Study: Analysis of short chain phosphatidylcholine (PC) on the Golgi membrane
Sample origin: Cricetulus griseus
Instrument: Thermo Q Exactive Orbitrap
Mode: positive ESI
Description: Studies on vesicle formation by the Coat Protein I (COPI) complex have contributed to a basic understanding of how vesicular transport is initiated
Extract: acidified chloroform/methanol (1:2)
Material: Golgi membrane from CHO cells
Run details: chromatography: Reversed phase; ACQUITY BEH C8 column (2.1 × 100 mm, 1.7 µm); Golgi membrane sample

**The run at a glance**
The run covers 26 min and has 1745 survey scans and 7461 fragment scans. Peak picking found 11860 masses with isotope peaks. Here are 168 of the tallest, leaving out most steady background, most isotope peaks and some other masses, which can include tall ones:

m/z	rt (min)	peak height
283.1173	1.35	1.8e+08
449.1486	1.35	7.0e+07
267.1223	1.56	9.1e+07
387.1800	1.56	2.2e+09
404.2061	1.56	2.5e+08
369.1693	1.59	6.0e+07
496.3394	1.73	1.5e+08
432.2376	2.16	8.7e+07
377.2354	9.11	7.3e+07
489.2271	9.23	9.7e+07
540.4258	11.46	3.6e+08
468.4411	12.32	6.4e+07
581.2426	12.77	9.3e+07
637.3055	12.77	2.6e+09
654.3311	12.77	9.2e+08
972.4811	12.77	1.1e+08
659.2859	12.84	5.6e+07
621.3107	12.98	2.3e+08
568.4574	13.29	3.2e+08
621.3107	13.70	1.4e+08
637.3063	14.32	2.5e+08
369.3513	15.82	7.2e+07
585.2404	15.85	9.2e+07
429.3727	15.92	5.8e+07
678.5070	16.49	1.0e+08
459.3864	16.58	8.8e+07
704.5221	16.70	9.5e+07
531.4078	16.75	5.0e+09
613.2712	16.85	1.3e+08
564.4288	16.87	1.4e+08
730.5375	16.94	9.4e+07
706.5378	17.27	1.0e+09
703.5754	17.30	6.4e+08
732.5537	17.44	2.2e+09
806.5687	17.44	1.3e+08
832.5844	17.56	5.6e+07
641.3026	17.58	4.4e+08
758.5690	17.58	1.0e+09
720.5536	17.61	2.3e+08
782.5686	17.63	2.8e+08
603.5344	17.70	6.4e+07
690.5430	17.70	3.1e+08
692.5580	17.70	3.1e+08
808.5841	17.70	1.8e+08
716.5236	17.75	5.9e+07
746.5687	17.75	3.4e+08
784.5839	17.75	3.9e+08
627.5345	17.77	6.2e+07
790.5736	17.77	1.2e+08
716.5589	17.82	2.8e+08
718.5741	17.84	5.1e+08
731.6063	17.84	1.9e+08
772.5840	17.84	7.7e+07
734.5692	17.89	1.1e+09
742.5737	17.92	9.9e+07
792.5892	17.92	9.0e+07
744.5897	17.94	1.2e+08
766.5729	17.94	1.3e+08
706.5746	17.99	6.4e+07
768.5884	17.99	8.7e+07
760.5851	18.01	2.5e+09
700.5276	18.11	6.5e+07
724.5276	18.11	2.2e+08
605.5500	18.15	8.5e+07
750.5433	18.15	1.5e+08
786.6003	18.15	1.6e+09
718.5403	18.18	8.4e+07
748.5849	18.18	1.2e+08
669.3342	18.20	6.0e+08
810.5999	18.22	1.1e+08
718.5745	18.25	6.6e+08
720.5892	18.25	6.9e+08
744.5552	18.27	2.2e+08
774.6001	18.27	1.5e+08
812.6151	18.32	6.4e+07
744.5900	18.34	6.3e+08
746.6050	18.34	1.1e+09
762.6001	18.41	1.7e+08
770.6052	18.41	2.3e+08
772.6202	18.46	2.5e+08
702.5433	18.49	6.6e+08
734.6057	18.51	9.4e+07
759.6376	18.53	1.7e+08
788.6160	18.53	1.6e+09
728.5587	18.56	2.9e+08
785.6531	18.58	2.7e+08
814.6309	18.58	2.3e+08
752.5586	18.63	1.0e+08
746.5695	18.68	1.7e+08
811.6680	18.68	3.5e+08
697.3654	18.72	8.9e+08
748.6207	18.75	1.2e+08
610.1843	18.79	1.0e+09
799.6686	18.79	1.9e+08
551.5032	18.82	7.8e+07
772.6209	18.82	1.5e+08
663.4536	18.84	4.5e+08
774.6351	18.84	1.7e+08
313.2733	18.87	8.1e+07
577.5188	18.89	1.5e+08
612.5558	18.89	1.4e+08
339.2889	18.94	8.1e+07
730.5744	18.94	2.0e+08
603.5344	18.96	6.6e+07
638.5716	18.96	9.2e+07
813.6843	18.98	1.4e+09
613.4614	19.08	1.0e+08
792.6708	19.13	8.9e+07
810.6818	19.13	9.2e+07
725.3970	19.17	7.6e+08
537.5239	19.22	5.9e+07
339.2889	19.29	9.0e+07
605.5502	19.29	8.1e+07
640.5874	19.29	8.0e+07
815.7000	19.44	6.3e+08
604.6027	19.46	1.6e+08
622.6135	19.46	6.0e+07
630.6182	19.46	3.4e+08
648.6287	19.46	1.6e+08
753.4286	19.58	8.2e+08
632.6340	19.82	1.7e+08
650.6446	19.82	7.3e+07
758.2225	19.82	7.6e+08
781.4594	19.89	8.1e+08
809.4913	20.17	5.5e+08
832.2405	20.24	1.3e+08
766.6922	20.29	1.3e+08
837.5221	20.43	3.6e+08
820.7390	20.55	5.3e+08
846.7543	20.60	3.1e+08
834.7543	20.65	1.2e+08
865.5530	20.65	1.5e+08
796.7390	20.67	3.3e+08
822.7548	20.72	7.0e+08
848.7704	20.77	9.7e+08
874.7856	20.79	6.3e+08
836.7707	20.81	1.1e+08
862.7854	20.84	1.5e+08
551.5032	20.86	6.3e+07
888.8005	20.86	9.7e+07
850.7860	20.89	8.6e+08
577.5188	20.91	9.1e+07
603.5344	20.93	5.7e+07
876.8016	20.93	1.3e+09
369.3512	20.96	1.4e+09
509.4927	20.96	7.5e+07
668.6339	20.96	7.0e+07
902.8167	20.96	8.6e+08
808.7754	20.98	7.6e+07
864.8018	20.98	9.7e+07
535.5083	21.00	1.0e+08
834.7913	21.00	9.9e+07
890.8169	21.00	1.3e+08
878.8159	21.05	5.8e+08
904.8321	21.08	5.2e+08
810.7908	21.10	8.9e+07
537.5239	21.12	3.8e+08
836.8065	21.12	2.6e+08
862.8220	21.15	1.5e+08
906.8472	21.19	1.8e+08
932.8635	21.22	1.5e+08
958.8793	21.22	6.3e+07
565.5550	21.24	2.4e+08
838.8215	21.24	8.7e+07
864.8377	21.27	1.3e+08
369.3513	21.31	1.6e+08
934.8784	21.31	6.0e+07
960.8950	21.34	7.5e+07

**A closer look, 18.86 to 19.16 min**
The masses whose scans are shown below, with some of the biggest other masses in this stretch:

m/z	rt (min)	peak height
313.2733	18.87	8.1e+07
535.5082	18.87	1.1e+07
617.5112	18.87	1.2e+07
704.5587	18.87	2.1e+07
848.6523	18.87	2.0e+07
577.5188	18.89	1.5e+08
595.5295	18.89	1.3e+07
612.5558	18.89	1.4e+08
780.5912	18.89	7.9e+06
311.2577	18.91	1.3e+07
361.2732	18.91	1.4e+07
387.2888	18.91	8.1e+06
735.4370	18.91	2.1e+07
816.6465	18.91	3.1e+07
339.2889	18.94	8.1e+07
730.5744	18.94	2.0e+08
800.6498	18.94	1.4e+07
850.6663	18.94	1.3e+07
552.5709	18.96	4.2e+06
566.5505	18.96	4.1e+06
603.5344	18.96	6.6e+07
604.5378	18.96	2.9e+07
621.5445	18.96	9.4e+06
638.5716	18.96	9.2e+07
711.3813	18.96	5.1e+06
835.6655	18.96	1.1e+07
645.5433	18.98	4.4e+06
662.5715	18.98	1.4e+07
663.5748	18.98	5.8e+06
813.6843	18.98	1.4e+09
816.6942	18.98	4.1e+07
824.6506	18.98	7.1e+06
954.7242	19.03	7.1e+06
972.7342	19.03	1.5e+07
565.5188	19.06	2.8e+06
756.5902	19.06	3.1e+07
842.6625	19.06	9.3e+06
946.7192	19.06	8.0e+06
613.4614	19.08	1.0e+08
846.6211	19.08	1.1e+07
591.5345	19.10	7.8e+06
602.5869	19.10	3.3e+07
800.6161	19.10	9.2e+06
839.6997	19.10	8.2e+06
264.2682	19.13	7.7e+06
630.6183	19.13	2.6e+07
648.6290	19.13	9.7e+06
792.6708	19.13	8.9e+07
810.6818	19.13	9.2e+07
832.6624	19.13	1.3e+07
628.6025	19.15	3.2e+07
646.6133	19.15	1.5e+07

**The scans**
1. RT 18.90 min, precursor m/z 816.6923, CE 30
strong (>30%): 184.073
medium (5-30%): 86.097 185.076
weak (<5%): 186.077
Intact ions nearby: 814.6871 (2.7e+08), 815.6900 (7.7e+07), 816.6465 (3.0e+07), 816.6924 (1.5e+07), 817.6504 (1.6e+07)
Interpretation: Ion formula probably C46H95N3O6P+. Another ion of the same compound would help confirm this. Confidence 0.81. The spectrum may be mixed.
Fragment ions:
  184.073 C5H15NO4P+
  86.097 C5H12N+

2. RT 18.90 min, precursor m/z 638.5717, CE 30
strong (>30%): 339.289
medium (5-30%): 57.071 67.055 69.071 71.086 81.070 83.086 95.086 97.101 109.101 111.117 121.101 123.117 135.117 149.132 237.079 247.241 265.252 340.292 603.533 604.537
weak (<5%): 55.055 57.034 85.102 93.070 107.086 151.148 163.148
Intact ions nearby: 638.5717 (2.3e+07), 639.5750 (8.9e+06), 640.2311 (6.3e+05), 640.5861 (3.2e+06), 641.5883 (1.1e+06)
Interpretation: The fragments point to diacylglycerol: DG 18:1_18:1, C39H72O5, [M+NH4]+.
Fragment ions:
  149.132 C11H17+
  135.117 C10H15+
  121.101 C9H13+
  111.117 C8H15+
  109.101 C8H13+
  97.101 C7H13+
  95.086 C7H11+
  85.102 C6H13+
  83.086 C6H11+
  81.070 C6H9+
  71.086 C5H11+
  69.071 C5H9+
  67.055 C5H7+
  57.071 C4H9+
  57.034 C3H5O+
  55.055 C4H7+

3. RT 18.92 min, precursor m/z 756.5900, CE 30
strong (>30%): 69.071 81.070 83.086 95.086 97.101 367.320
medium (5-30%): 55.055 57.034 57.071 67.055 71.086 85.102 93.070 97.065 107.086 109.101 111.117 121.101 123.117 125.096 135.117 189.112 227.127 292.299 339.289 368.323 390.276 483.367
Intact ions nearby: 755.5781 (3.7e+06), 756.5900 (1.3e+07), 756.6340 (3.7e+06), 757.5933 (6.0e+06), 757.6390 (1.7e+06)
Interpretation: Composition C43H83NO7P+; not identified further. Confidence 0.98. Class: Glycerophospholipids.
Fragment ions:
  189.112 C9H17O4+
  135.117 C10H15+
  125.096 C8H13O+
  121.101 C9H13+
  111.117 C8H15+
  109.101 C8H13+
  107.086 C8H11+
  97.101 C7H13+
  97.065 C6H9O+
  95.086 C7H11+
  93.070 C7H9+
  85.102 C6H13+
  83.086 C6H11+
  81.070 C6H9+
  71.086 C5H11+
  69.071 C5H9+
  67.055 C5H7+
  57.071 C4H9+
  57.034 C3H5O+
  55.055 C4H7+

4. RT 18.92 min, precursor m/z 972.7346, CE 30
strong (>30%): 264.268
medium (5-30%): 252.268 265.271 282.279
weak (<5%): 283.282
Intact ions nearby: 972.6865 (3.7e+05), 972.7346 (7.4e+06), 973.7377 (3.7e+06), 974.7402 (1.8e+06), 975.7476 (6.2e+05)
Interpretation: Composition C54H102NO13+; not identified further.

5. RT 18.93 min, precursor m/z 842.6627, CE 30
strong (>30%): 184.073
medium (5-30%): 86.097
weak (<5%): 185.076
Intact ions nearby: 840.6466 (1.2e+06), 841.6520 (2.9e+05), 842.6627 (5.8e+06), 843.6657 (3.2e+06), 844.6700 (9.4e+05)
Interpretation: phosphatidylcholine; PC 40:2; C48H92NO8P; [M+H]+.
Fragment ions:
  184.073 C5H15NO4P+
  86.097 C5H12N+

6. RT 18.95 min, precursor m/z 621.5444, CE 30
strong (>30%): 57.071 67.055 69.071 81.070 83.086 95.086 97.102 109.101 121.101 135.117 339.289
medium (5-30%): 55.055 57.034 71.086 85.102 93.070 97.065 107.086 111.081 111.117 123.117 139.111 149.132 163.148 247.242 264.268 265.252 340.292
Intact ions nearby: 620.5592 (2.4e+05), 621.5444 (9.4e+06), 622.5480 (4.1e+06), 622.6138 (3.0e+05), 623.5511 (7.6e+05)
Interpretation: Appears at about the same time as scan 2, and together they fit one molecule, C39H72O5, as [M+NH4]+ there and [M+H]+ here. That would make the ion C39H73O5+.
Fragment ions:
  265.252 C18H33O+
  247.242 C18H31+
  163.148 C12H19+
  149.132 C11H17+
  139.111 C9H15O+
  135.117 C10H15+
  121.101 C9H13+
  111.117 C8H15+
  111.081 C7H11O+
  109.101 C8H13+
  107.086 C8H11+
  97.102 C7H13+
  97.065 C6H9O+
  95.086 C7H11+
  93.070 C7H9+
  85.102 C6H13+
  83.086 C6H11+
  81.070 C6H9+
  71.086 C5H11+
  69.071 C5H9+
  67.055 C5H7+
  57.071 C4H9+
  57.034 C3H5O+
  55.055 C4H7+

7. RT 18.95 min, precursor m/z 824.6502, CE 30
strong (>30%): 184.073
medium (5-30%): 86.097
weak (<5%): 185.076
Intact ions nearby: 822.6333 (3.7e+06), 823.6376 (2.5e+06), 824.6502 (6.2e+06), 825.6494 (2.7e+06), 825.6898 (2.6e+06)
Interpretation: Level 3: PC O-40:4 | C48H90NO7P | [M+H]+.
Fragment ions:
  184.073 C5H15NO4P+
  86.097 C5H12N+

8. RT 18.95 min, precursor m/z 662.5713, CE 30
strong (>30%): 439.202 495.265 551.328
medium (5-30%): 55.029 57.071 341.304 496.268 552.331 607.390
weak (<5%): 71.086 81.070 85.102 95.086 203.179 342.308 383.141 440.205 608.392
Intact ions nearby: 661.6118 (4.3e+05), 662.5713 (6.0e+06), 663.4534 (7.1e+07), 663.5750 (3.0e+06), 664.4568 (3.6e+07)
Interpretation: Composition C41H76NO5+; not identified further. Some main peaks are unassigned, so the spectrum may be mixed.

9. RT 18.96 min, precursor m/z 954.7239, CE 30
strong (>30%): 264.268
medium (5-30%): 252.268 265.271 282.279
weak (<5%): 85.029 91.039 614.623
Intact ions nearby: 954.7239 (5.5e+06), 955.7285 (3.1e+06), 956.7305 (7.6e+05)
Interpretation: Composition C54H100NO12+; not identified further.

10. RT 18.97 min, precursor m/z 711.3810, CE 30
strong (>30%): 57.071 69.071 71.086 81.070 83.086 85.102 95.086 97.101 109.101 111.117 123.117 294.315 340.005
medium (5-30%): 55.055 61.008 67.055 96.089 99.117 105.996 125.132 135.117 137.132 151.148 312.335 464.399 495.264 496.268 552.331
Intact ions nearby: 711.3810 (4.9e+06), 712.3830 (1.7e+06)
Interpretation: Small ions: 151.148 C11H19+, 137.132 C10H17+, 135.117 C10H15+, 125.132 C9H17+, 111.117 C8H15+, 109.101 C8H13+, 99.117 C7H15+, 97.101 C7H13+, 95.086 C7H11+, 85.102 C6H13+, 83.086 C6H11+, 81.070 C6H9+, 71.086 C5H11+, 69.071 C5H9+, 67.055 C5H7+.

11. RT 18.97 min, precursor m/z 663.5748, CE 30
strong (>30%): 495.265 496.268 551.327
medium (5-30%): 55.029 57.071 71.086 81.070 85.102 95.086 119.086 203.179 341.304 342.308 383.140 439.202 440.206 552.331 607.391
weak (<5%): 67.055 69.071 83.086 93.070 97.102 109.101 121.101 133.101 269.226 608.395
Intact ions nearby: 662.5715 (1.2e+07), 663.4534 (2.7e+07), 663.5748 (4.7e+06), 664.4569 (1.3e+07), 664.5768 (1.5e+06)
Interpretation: Composition C41H76NO5+; not identified further. The selected precursor is its M+1 isotope peak. The spectrum may be mixed.

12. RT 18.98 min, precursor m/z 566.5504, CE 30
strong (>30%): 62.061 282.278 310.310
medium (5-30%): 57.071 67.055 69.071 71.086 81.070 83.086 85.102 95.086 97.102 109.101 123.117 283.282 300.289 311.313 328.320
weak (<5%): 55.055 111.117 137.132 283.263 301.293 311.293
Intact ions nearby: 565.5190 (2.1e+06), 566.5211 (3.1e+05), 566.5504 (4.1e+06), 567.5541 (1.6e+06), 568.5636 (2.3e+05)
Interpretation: Composition C36H72NO3+; not identified further.

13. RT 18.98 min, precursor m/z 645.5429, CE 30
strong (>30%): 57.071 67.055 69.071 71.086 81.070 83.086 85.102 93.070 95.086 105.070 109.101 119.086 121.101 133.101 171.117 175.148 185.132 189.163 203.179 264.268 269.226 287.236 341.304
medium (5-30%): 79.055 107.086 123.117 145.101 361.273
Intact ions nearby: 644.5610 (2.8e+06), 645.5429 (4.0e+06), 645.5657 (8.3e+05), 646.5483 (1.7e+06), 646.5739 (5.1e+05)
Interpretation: Composition C41H73O5+; not identified further. Confidence 1.00. Class: Glycerolipids.
Fragment ions:
  203.179 C15H23+
  189.163 C14H21+
  185.132 C14H17+
  175.148 C13H19+
  171.117 C13H15+
  145.101 C11H13+
  133.101 C10H13+
  121.101 C9H13+
  119.086 C9H11+
  109.101 C8H13+
  107.086 C8H11+
  105.070 C8H9+
  95.086 C7H11+
  93.070 C7H9+
  85.102 C6H13+
  83.086 C6H11+
  81.070 C6H9+
  79.055 C6H7+
  71.086 C5H11+
  69.071 C5H9+
  67.055 C5H7+
  57.071 C4H9+

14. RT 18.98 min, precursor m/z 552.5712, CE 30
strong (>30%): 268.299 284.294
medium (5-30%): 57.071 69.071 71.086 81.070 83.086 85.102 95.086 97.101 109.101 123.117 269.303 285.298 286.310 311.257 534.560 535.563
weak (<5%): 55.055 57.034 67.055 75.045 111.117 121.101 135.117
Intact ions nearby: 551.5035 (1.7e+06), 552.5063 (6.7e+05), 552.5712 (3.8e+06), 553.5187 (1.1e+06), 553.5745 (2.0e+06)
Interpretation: Ion formula probably C36H74NO2+. This spectrum alone may not be enough to confirm it.

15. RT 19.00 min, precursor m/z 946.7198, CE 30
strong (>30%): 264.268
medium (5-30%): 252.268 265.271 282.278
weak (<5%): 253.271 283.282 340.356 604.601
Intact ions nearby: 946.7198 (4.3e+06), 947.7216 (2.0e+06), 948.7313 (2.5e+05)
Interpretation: Composition C52H100NO13+; not identified further.

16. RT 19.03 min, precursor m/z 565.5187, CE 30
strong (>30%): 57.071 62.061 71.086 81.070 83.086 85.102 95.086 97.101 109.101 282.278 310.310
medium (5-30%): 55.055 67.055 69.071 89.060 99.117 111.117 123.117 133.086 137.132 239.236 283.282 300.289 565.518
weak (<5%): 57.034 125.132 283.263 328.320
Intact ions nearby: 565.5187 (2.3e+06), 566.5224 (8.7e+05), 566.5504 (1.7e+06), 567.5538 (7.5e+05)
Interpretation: Composition C36H69O4+; not identified further. Confidence 0.93. Class: Glycerolipids.
Fragment ions:
  565.518 C36H69O4+ precursor
  283.263 C18H35O2+
  239.236 C16H31O+
  137.132 C10H17+
  125.132 C9H17+
  111.117 C8H15+
  109.101 C8H13+
  99.117 C7H15+
  97.101 C7H13+
  95.086 C7H11+
  85.102 C6H13+
  83.086 C6H11+
  81.070 C6H9+
  71.086 C5H11+
  69.071 C5H9+
  67.055 C5H7+
  57.071 C4H9+
  57.034 C3H5O+
  55.055 C4H7+

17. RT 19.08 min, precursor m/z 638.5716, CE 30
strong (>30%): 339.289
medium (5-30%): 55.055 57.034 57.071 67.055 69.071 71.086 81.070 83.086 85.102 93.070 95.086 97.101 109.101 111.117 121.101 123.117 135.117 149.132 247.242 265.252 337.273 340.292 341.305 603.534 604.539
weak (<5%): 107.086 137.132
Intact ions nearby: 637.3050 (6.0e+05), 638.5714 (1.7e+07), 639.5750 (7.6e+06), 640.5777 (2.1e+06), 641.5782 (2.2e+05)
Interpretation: Level 3: DG 18:1_18:1 | C39H72O5 | [M+NH4]+. Double-bond positions are not determined.
Fragment ions:
  603.534 C39H71O4+ loss of H2O + NH3
  341.305 C21H41O3+
  337.273 C21H37O3+
  247.242 C18H31+
  149.132 C11H17+
  137.132 C10H17+
  135.117 C10H15+
  121.101 C9H13+
  111.117 C8H15+
  109.101 C8H13+
  107.086 C8H11+
  97.101 C7H13+
  95.086 C7H11+
  93.070 C7H9+
  85.102 C6H13+
  83.086 C6H11+
  81.070 C6H9+
  71.086 C5H11+
  69.071 C5H9+
  67.055 C5H7+
  57.071 C4H9+
  57.034 C3H5O+
  55.055 C4H7+

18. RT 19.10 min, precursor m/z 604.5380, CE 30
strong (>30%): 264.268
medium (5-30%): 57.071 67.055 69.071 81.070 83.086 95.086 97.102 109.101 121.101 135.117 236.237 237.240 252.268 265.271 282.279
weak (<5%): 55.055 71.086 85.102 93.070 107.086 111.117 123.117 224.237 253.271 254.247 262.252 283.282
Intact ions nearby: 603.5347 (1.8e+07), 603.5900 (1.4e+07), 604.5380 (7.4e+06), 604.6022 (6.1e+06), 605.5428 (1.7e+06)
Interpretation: Small ions: 135.117 C10H15+, 121.101 C9H13+, 109.101 C8H13+, 97.102 C7H13+, 95.086 C7H11+, 83.086 C6H11+, 81.070 C6H9+, 69.071 C5H9+, 67.055 C5H7+.

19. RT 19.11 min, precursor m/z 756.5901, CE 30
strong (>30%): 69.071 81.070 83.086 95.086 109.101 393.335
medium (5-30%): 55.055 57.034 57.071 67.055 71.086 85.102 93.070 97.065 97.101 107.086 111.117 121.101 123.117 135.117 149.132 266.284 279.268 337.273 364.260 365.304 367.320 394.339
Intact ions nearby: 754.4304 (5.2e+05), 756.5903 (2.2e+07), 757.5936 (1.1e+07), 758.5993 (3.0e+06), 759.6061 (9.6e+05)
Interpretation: Composition C43H83NO7P+; not identified further. Confidence 0.97. Class: Glycerophospholipids.
Fragment ions:
  364.260 C22H36O4+•
  279.268 C19H35O+
  266.284 C18H36N+
  149.132 C11H17+
  135.117 C10H15+
  121.101 C9H13+
  111.117 C8H15+
  109.101 C8H13+
  107.086 C8H11+
  97.101 C7H13+
  97.065 C6H9O+
  95.086 C7H11+
  93.070 C7H9+
  85.102 C6H13+
  83.086 C6H11+
  81.070 C6H9+
  71.086 C5H11+
  69.071 C5H9+
  67.055 C5H7+
  57.071 C4H9+
  57.034 C3H5O+
  55.055 C4H7+

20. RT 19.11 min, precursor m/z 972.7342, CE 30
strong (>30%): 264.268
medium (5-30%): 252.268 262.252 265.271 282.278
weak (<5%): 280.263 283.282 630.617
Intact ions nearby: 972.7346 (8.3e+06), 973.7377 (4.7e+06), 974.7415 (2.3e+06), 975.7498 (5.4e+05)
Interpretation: Composition C54H102NO13+; not identified further.

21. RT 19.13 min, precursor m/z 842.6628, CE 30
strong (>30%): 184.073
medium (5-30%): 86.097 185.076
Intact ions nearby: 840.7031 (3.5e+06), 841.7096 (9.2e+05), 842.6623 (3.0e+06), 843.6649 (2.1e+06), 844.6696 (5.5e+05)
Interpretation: [M+H]+ of PC 40:2, C48H92NO8P (rule-based lipid annotation).
Fragment ions:
  184.073 C5H15NO4P+
  86.097 C5H12N+

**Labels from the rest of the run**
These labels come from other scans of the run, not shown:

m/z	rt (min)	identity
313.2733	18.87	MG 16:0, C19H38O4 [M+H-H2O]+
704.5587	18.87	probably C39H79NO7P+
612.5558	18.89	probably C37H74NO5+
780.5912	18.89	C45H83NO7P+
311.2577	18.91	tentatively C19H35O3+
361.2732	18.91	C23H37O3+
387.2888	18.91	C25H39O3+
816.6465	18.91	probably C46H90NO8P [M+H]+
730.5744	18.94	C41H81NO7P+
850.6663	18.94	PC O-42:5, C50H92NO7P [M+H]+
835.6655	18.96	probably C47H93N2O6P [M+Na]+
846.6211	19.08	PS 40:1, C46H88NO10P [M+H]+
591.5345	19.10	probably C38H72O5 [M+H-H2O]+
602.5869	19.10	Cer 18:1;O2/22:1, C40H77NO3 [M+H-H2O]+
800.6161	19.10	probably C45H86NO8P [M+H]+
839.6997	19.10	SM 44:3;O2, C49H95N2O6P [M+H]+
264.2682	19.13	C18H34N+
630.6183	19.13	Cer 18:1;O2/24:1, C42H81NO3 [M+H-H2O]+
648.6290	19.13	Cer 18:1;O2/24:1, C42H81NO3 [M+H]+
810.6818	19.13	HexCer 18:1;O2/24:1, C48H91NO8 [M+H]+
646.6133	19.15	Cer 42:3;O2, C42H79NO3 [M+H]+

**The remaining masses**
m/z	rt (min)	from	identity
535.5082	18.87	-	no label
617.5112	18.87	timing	probably [M+Na]+ of the molecule that gives 612.5558 (C37H70O5)
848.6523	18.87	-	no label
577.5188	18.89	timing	probably [M+H-H2O]+ of the molecule that gives 612.5558 (C37H70O5)
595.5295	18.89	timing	probably [M+H]+ of the molecule that gives 612.5558 (C37H70O5)
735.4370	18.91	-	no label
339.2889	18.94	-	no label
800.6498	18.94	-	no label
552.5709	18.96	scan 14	tentatively C36H74NO2+
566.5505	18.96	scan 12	probably C36H72NO3+
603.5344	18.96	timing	probably [M+H-H2O]+ of the molecule that gives 638.5716 (DG 18:1_18:1)
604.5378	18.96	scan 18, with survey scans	probably an isotope peak of 603.5344
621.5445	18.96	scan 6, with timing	probably [M+H]+ of the molecule that gives 638.5716 (DG 18:1_18:1)
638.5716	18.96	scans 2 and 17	DG 18:1_18:1, C39H72O5 [M+NH4]+
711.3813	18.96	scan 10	no label
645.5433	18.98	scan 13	C41H73O5+
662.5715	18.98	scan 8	probably C41H76NO5+ (the spectrum may be mixed)
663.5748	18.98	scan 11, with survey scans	probably an isotope peak of 662.5715
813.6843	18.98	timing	probably [M+H]+ of the molecule that gives 835.6655 (C47H93N2O6P)
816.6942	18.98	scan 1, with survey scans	probably an isotope peak of 813.6843, and not the ion that its scan alone suggests
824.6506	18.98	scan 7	PC O-40:4, C48H90NO7P [M+H]+
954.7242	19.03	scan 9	probably C54H100NO12+
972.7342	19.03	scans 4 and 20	probably C54H102NO13+
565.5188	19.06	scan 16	C36H69O4+
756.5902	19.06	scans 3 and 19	C43H83NO7P+
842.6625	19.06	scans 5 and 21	PC 40:2, C48H92NO8P [M+H]+
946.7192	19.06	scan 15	probably C52H100NO13+
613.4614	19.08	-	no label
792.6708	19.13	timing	probably [M+H-H2O]+ of the molecule that gives 810.6818 (HexCer 18:1;O2/24:1)
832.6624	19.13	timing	probably [M+Na]+ of the molecule that gives 810.6818 (HexCer 18:1;O2/24:1)
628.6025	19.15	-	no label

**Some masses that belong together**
- At 18.89 min, 4 masses probably come from one molecule, C37H70O5: 612.5558 [M+NH4]+, 595.5295 [M+H]+, 617.5112 [M+Na]+ and 577.5188 [M+H-H2O]+.
- At 18.96 min, 3 masses probably come from one molecule, DG 18:1_18:1 (C39H72O5): 638.5716 [M+NH4]+, 621.5445 [M+H]+ and 603.5344 [M+H-H2O]+.
- At 18.96 min, 2 masses probably come from one molecule, C47H93N2O6P: 835.6655 [M+Na]+ and 813.6843 [M+H]+.
- At 19.13 min, 3 masses probably come from one molecule, HexCer 18:1;O2/24:1 (C48H91NO8): 810.6818 [M+H]+, 832.6624 [M+Na]+ and 792.6708 [M+H-H2O]+.